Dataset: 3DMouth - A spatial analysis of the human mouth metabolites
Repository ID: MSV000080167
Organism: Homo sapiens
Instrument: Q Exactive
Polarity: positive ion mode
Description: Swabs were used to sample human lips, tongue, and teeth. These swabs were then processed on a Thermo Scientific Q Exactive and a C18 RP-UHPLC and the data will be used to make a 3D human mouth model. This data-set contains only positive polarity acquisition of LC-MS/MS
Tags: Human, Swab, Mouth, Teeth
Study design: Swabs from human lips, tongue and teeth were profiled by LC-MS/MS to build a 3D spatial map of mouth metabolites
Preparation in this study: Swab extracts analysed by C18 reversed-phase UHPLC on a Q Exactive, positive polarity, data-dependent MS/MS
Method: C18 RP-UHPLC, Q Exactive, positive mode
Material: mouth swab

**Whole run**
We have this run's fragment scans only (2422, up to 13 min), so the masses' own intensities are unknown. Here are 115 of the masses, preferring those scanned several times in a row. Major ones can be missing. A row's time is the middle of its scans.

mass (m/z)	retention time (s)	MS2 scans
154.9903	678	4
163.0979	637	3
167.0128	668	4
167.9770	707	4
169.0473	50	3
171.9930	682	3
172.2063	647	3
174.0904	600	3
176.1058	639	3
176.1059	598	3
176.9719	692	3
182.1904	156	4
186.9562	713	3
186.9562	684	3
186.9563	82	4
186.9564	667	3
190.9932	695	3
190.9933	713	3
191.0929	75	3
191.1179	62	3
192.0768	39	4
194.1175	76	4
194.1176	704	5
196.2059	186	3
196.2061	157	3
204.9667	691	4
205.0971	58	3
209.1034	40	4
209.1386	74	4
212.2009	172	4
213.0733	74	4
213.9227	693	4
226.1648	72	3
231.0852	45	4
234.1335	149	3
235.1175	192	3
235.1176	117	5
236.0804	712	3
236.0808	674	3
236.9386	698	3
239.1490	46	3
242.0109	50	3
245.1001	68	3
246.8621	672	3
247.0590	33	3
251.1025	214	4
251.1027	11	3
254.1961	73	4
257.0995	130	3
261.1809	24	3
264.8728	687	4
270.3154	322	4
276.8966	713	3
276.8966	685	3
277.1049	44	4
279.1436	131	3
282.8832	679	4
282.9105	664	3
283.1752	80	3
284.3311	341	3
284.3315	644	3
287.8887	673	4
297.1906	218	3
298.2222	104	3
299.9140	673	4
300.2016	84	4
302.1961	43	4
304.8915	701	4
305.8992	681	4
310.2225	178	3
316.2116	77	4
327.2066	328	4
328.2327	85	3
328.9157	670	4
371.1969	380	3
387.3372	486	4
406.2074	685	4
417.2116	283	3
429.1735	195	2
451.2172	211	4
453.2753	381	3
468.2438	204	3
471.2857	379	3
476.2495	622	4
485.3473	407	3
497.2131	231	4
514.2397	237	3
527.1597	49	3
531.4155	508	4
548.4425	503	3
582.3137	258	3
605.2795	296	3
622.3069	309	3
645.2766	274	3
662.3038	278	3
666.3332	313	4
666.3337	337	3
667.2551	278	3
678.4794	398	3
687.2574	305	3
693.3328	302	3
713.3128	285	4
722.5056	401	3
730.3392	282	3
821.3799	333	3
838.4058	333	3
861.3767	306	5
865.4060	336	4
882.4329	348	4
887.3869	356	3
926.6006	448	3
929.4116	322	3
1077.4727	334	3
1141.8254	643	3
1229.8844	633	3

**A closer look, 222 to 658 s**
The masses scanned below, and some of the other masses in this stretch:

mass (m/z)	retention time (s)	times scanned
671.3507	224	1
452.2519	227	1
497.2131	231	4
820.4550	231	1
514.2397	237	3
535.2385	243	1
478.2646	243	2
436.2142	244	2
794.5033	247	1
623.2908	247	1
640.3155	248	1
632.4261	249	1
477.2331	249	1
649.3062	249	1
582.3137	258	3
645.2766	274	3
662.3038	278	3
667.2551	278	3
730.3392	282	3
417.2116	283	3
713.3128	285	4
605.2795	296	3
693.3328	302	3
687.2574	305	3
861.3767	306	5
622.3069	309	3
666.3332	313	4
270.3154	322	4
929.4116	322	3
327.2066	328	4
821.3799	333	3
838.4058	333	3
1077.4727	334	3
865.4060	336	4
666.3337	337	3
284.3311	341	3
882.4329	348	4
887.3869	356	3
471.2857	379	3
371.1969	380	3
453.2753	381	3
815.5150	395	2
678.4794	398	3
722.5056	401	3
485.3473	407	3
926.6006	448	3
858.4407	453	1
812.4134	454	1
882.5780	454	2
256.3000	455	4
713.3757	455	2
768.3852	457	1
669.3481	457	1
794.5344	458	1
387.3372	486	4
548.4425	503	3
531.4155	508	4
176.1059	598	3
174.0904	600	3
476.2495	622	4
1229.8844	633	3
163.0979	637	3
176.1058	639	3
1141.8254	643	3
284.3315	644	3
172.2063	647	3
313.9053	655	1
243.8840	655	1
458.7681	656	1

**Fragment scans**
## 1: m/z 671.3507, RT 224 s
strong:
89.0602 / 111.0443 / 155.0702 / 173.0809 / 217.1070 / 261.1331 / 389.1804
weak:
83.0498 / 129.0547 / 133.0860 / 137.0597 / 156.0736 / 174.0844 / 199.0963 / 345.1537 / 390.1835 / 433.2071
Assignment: Ion C30H55O16+, likely [M+H]+ of C30H54O16; structure open. (p = 0.93). Class: Carboxylic acids and derivatives.
Peak assignments:
- 83.0498: C5H7O+
- 89.0602: C4H9O2+
- 111.0443: C6H7O2+
- 129.0547: C6H9O3+
- 137.0597: C8H9O2+
- 199.0963: C10H15O4+
- 261.1331: C12H21O6+
- 345.1537: C16H25O8+
- 389.1804: C18H29O9+
- 433.2071: C20H33O10+
Candidates for C30H54O16 [M+H]+, with the chance of each:
- O=C(O)CCCCC(=O)OCCOCCOCCOCCOCCOCCOCCOCCOCCOC(=O)CCCCC(=O)O, p=0.10
- other, p=0.90

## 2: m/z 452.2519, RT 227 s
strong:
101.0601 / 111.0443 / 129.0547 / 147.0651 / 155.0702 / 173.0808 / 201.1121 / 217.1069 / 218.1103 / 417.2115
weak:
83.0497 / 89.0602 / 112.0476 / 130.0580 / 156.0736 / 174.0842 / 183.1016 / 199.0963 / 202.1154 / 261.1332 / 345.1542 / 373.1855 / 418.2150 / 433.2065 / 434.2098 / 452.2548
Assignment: Ion C20H38NO10+, likely [M+NH4]+ of C20H34O10; structure open. (p = 0.97). Class: Carboxylic acids and derivatives.
Peak assignments:
- 83.0497: C5H7O+
- 89.0602: C4H9O2+
- 101.0601: C5H9O2+
- 111.0443: C6H7O2+
- 129.0547: C6H9O3+
- 147.0651: C6H11O4+
- 183.1016: C10H15O3+
- 199.0963: C10H15O4+
- 201.1121: C10H17O4+
- 261.1332: C12H21O6+
- 373.1855: C18H29O8+
- 417.2115: C20H33O9+ loss of H2O + NH3
- 452.2548: precursor

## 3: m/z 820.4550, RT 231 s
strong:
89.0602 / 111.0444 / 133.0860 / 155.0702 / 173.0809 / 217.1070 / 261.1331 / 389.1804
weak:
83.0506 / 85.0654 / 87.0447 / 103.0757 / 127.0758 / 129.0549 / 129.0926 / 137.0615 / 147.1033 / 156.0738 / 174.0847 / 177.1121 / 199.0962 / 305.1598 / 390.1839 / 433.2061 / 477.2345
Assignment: Ion C36H70NO19+, likely [M+NH4]+ of C36H66O19; structure open. (p = 0.95). Class: Carboxylic acids and derivatives.
Peak assignments:
- 83.0506: C5H7O+
- 85.0654: C5H9O+
- 87.0447: C4H7O2+
- 89.0602: C4H9O2+
- 103.0757: C5H11O2+
- 111.0444: C6H7O2+
- 127.0758: C7H11O2+
- 129.0549: C6H9O3+
- 129.0926: C7H13O2+
- 137.0615: C8H9O2+
- 147.1033: C7H15O3+
- 177.1121: C8H17O4+
- 199.0962: C10H15O4+
- 261.1331: C12H21O6+
- 305.1598: C14H25O7+
- 389.1804: C18H29O9+

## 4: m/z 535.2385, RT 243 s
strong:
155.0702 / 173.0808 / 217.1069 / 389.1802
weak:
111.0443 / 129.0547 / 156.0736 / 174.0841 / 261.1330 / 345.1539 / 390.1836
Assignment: Ion C24H39O13+, likely [M+H]+ of C24H38O13; structure open. (p = 0.90). Class: Carboxylic acids and derivatives.
Peak assignments:
- 111.0443: C6H7O2+
- 129.0547: C6H9O3+
- 261.1330: C12H21O6+
- 345.1539: C16H25O8+
- 389.1802: C18H29O9+
Candidates for C24H38O13 [M+H]+, with the chance of each:
- O=C(O)CCCCC(=O)OCCOCCOC(=O)CCCCC(=O)OCCOC(=O)CCCCC(=O)O (in silico), p=0.10
- other, p=0.90

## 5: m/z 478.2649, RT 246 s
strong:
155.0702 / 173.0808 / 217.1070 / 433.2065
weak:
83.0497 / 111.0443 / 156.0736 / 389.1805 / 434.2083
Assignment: Ion C22H40NO10+, likely [M+NH4]+ of C22H36O10; structure open. This scan alone may not settle the call. (p = 0.78).
Peak assignments:
- 83.0497: C5H7O+
- 111.0443: C6H7O2+
- 389.1805: C18H29O9+ loss of C4H11NO
- 433.2065: C20H33O10+ loss of C2H7N

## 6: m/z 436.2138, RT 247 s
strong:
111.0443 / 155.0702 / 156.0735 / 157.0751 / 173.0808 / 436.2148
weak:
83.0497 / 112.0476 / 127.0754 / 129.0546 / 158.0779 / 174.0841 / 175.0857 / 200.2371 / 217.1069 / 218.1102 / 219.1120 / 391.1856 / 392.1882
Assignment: Likely magnesium adduct ion: MgC16H34N3O9+. (p = 0.76)

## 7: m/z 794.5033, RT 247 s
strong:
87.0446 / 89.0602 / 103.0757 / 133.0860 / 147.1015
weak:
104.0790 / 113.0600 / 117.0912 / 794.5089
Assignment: Tentative composition C36H76NO17+. (p = 0.78).
Peak assignments:
- 87.0446: C4H7O2+
- 89.0602: C4H9O2+
- 103.0757: C5H11O2+
- 113.0600: C6H9O2+
- 117.0912: C6H13O2+
- 147.1015: C7H15O3+
- 794.5089: precursor
Candidates for C36H72O17 [M+NH4]+, with the chance of each:
- C=CCOCCOCCOCCOCCOCCOCCOCCOCCOCCOCCOCCOCCOCCOCCOCCOCCOC, p=0.39
- C=COCCCOCCOCCOCCOCCOCCOCCOCCOCCOCCOCCOCCOCCOCCOCCOCCOC, p=0.06
- other, p=0.55

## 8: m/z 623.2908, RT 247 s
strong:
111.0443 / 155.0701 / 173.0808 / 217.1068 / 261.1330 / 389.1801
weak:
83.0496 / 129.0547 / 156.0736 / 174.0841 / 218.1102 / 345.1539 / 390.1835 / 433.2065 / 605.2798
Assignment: Ion C28H47O15+, likely [M+H]+ of C28H46O15; structure open. (p = 0.79).
Peak assignments:
- 83.0496: C5H7O+
- 111.0443: C6H7O2+
- 129.0547: C6H9O3+
- 261.1330: C12H21O6+
- 345.1539: C16H25O8+
- 389.1801: C18H29O9+
- 433.2065: C20H33O10+
- 605.2798: C28H45O14+ loss of H2O

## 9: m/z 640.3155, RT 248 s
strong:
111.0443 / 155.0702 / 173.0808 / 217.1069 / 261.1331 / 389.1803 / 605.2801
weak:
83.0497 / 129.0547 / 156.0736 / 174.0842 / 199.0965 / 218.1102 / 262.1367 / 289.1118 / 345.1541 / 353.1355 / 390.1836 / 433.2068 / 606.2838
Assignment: Elutes with scan 8, and the two masses fit one molecule, C28H46O15, as [M+H]+ there and [M+NH4]+ here. The ion is then C28H50NO15+.
Peak assignments:
- 83.0497: C5H7O+
- 111.0443: C6H7O2+
- 129.0547: C6H9O3+
- 199.0965: C10H15O4+
- 261.1331: C12H21O6+
- 289.1118: C9H21O10+
- 345.1541: C16H25O8+
- 389.1803: C18H29O9+
- 433.2068: C20H33O10+
- 605.2801: C28H45O14+ loss of H2O + NH3

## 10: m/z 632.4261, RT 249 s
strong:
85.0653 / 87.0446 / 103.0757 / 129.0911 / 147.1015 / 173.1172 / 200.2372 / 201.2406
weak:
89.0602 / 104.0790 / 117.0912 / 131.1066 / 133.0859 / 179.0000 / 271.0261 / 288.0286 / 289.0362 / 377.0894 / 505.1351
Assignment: Tentative composition C29H62NO13+. This scan alone may not settle the call. (p = 0.86).
Peak assignments:
- 85.0653: C5H9O+
- 87.0446: C4H7O2+
- 89.0602: C4H9O2+
- 103.0757: C5H11O2+
- 117.0912: C6H13O2+
- 129.0911: C7H13O2+
- 131.1066: C7H15O2+
- 147.1015: C7H15O3+
- 173.1172: C9H17O3+
- 200.2372: C13H30N+

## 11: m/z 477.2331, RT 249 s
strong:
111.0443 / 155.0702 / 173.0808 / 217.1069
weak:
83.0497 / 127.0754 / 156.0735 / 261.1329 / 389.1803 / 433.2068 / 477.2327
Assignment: Ion C22H37O11+, likely [M+H]+ of C22H36O11; structure open. (p = 0.79).
Peak assignments:
- 83.0497: C5H7O+
- 111.0443: C6H7O2+
- 127.0754: C7H11O2+
- 261.1329: C12H21O6+
- 389.1803: C18H29O9+ loss of C4H8O2
- 433.2068: C20H33O10+ loss of C2H4O
- 477.2327: precursor
Candidates for C22H36O11 [M+H]+, with the chance of each:
- O=C1CCCCC(=O)OCCOCCOC(=O)CCCCC(=O)OCCOCCOCCO1 (in silico), p=0.20
- other, p=0.80

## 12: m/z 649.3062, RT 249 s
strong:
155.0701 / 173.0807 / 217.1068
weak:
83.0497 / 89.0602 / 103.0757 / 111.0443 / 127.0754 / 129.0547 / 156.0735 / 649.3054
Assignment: Tentative composition C30H49O15+. (p = 0.66).
Peak assignments:
- 83.0497: C5H7O+
- 89.0602: C4H9O2+
- 103.0757: C5H11O2+
- 111.0443: C6H7O2+
- 127.0754: C7H11O2+
- 129.0547: C6H9O3+
- 649.3054: precursor
Candidates for C30H48O15 [M+H]+, with the chance of each:
- O=C1CCCCC(=O)OCCOCCOC(=O)CCCCC(=O)OCCOCCOC(=O)CCCCC(=O)OCCOCCO1 (in silico), p=0.22
- other, p=0.78

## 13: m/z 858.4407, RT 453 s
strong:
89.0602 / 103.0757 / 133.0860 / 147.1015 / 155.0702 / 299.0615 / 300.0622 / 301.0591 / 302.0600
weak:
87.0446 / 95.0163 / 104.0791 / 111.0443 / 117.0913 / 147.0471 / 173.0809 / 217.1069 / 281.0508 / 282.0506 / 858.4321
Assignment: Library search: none. No formula scored well. By mass alone: 89.0602 C4H9O2+, 87.0446 C4H7O2+. Commonly read as 89.0602 (polyethylene glycol unit), though other structures fit.

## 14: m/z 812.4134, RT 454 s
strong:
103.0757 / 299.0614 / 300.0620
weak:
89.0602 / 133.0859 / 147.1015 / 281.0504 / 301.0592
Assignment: Likely siloxane background ion. (p = 0.95)

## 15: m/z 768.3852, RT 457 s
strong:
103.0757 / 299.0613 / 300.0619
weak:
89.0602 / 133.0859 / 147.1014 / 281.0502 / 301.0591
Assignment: Likely siloxane background ion. (p = 0.95)

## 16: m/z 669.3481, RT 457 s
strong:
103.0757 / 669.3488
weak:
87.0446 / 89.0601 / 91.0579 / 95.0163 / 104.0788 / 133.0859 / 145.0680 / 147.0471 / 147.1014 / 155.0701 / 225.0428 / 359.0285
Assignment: Tentative composition C29H58KO14+. (p = 0.66).
Peak assignments:
- 87.0446: C4H7O2+
- 89.0601: C4H9O2+
- 103.0757: C5H11O2+
- 147.1014: C7H15O3+
- 669.3488: precursor
Candidates for C29H58O14 [M+K]+, with the chance of each:
- COCCOCCOCCOCCOCCOCCOCCOCCOCCOCCOCCOCC(=O)OC(C)(C)C, p=0.07
- C=COCCOCCOCCOCCOCCOCCOCCOCCOCCOCCOCCOCCOCCOC, p=0.07
- COCCOCCOCCOCCOCCOCCOCCOCCOCCOCCOCCOCCOC(=O)C(C)C, p=0.03
- other, p=0.83

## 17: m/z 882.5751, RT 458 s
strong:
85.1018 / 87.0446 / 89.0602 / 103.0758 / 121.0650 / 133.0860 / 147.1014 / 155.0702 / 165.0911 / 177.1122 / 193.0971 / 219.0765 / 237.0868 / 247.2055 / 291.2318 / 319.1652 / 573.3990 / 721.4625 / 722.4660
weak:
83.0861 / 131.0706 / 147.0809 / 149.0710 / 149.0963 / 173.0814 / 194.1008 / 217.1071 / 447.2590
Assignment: Tentative composition C44H84NO16+. (p = 0.69).
Peak assignments:
- 83.0861: C6H11+
- 85.1018: C6H13+
- 87.0446: C4H7O2+
- 89.0602: C4H9O2+
- 103.0758: C5H11O2+
- 121.0650: C8H9O+
- 131.0706: C6H11O3+
- 147.0809: C10H11O+
- 147.1014: C7H15O3+
- 149.0963: C10H13O+
- 165.0911: C10H13O2+
- 177.1122: C8H17O4+
- 247.2055: C17H27O+
- 291.2318: C19H31O2+
- 573.3990: C31H57O9+
- 721.4625: C33H69O16+
- 722.4660: C36H68NO13+

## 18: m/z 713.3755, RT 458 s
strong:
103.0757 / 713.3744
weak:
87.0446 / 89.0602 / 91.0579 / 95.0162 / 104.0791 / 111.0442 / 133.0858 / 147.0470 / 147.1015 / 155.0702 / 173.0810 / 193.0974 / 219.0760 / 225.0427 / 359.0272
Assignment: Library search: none. No formula scored well. By mass alone: 89.0602 C4H9O2+, 87.0446 C4H7O2+. Commonly read as 89.0602 (polyethylene glycol unit), though other structures fit.

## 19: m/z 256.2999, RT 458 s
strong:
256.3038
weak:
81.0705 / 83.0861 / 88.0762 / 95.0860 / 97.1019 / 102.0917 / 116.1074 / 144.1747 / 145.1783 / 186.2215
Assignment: Ion formula C17H38N+; adduct and structure open. (p = 0.96). Class: Organonitrogen compounds. This scan alone may not settle the call.
Peak assignments:
- 83.0861: C6H11+
- 97.1019: C7H13+
- 144.1747: C9H22N+
- 186.2215: C12H28N+ loss of C5H10
- 256.3038: precursor

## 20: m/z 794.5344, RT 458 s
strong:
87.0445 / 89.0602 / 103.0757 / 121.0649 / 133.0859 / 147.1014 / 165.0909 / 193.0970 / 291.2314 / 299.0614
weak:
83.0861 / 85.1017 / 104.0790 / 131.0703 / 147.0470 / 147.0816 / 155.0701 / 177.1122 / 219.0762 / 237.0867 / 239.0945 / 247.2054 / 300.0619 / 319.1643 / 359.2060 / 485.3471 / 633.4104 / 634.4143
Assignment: Tentative composition C40H72N7O9+. The call may need more than this one scan. (p = 0.63).
Peak assignments:
- 83.0861: C6H11+
- 85.1017: C6H13+
- 87.0445: C4H7O2+
- 103.0757: C5H11O2+
- 121.0649: C8H9O+
- 131.0703: C6H11O3+
- 147.0816: C10H11O+
- 147.1014: C7H15O3+
- 165.0909: C10H13O2+
- 193.0970: C10H13N2O2+
- 219.0762: C11H11N2O3+
- 247.2054: C17H27O+
- 633.4104: C35H57N2O8+
Candidates for C40H71N7O9 [M+H]+, with the chance of each:
- Taxlllaid C, CC(C)CCC(=O)NC1C(=O)NC(C)C(=O)NC(CC(C)C)C(=O)NC(CC(C)C)C(=O)NC(CC(C)C)C(=O)NC(CC(C)C)C(=O)NC(C)C(=O)OC1C, p=0.13
- other, p=0.87

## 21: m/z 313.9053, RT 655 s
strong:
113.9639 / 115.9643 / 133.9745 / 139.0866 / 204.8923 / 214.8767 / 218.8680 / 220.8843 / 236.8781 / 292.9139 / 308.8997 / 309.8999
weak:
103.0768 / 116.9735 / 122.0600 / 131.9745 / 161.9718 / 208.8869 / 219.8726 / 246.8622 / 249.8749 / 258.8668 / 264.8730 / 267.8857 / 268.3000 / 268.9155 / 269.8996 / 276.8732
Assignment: Likely inorganic or metal-containing ion. (p = 0.80)

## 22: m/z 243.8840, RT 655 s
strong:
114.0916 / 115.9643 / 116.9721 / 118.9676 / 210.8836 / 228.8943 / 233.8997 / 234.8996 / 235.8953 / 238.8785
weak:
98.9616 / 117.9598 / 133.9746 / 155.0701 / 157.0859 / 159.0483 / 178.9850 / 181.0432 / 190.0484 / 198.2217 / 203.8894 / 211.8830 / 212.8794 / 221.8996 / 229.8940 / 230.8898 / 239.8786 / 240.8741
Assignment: Likely inorganic or metal-containing ion. (p = 0.80)

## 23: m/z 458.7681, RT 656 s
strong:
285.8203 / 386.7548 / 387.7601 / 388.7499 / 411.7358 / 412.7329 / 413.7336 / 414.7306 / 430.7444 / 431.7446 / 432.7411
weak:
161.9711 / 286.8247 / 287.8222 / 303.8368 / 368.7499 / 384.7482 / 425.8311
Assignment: Likely inorganic or metal-containing ion. (p = 0.80)

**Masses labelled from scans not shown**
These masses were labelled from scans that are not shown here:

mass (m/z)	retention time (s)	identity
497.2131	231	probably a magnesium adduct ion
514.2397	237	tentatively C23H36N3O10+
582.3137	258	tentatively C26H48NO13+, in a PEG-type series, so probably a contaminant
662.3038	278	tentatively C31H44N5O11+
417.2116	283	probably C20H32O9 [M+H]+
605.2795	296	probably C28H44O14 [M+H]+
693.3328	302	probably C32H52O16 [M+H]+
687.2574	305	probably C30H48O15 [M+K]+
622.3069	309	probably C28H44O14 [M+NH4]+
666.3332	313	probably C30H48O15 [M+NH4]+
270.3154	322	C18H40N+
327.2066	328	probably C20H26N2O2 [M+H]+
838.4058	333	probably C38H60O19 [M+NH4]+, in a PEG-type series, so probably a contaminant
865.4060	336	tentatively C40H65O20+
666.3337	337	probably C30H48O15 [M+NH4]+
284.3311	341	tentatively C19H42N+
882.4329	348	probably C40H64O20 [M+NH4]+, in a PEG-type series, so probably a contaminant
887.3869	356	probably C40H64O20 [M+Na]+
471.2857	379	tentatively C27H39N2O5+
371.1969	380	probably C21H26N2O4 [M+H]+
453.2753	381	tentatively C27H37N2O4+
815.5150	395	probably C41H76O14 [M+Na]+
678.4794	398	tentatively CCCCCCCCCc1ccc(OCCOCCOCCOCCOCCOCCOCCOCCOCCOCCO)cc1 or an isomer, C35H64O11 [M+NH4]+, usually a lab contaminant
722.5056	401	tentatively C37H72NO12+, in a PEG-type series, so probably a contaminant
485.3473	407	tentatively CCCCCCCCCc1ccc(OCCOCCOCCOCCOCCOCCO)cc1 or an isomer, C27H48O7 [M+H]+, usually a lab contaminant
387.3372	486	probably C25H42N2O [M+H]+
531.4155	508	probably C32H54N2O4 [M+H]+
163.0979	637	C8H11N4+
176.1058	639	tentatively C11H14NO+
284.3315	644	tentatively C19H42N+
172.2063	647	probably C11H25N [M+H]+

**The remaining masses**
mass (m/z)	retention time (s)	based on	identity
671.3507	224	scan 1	probably C30H54O16 [M+H]+
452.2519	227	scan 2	probably C20H34O10 [M+NH4]+
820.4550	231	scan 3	probably C36H66O19 [M+NH4]+
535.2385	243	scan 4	probably C24H38O13 [M+H]+
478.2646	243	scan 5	probably C22H36O10 [M+NH4]+
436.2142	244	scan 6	probably a magnesium adduct ion
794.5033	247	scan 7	tentatively C36H76NO17+
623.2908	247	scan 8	probably C28H46O15 [M+H]+
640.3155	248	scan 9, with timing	probably [M+NH4]+ of the molecule that gives 623.2908 (C28H46O15)
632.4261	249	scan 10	tentatively C29H62NO13+, in a PEG-type series, so probably a contaminant
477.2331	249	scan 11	probably C22H36O11 [M+H]+, in a PEG-type series, so probably a contaminant
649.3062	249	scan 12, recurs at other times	tentatively C30H49O15+ (perhaps background, or a peak's tail)
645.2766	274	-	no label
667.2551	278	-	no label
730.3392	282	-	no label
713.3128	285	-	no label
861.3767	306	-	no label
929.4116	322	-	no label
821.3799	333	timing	probably [M+H]+ of the molecule that gives 838.4058 (C38H60O19), in a PEG-type series, so probably a contaminant
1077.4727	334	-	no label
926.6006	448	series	probably a PEG-type polymer or detergent, in a series 44.026 Da apart in neutral mass
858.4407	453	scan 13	no label
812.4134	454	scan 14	probably a siloxane background ion
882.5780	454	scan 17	tentatively C44H84NO16+, in a PEG-type series, so probably a contaminant
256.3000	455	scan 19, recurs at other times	probably C17H38N+ (perhaps background, or a peak's tail)
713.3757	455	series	probably a PEG-type polymer or detergent, in a series 44.026 Da apart in neutral mass
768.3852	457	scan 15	probably a siloxane background ion
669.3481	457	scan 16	tentatively C29H58KO14+, in a PEG-type series, so probably a contaminant
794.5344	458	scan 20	tentatively C40H72N7O9+
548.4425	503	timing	probably [M+NH4]+ of the molecule that gives 531.4155 (C32H54N2O4)
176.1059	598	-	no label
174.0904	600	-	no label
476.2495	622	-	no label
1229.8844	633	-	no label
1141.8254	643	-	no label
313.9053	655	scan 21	probably an inorganic or metal-containing ion
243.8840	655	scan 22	probably an inorganic or metal-containing ion
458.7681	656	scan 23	probably an inorganic or metal-containing ion

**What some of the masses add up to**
- At 247 s, 2 masses probably come from one molecule, C28H46O15: 623.2908 [M+H]+ and 640.3155 [M+NH4]+.
- At 333 s, 2 masses probably come from one molecule, C38H60O19, in a PEG-type series, so probably a contaminant: 838.4058 [M+NH4]+ and 821.3799 [M+H]+.
- At 508 s, 2 masses probably come from one molecule, C32H54N2O4: 531.4155 [M+H]+ and 548.4425 [M+NH4]+.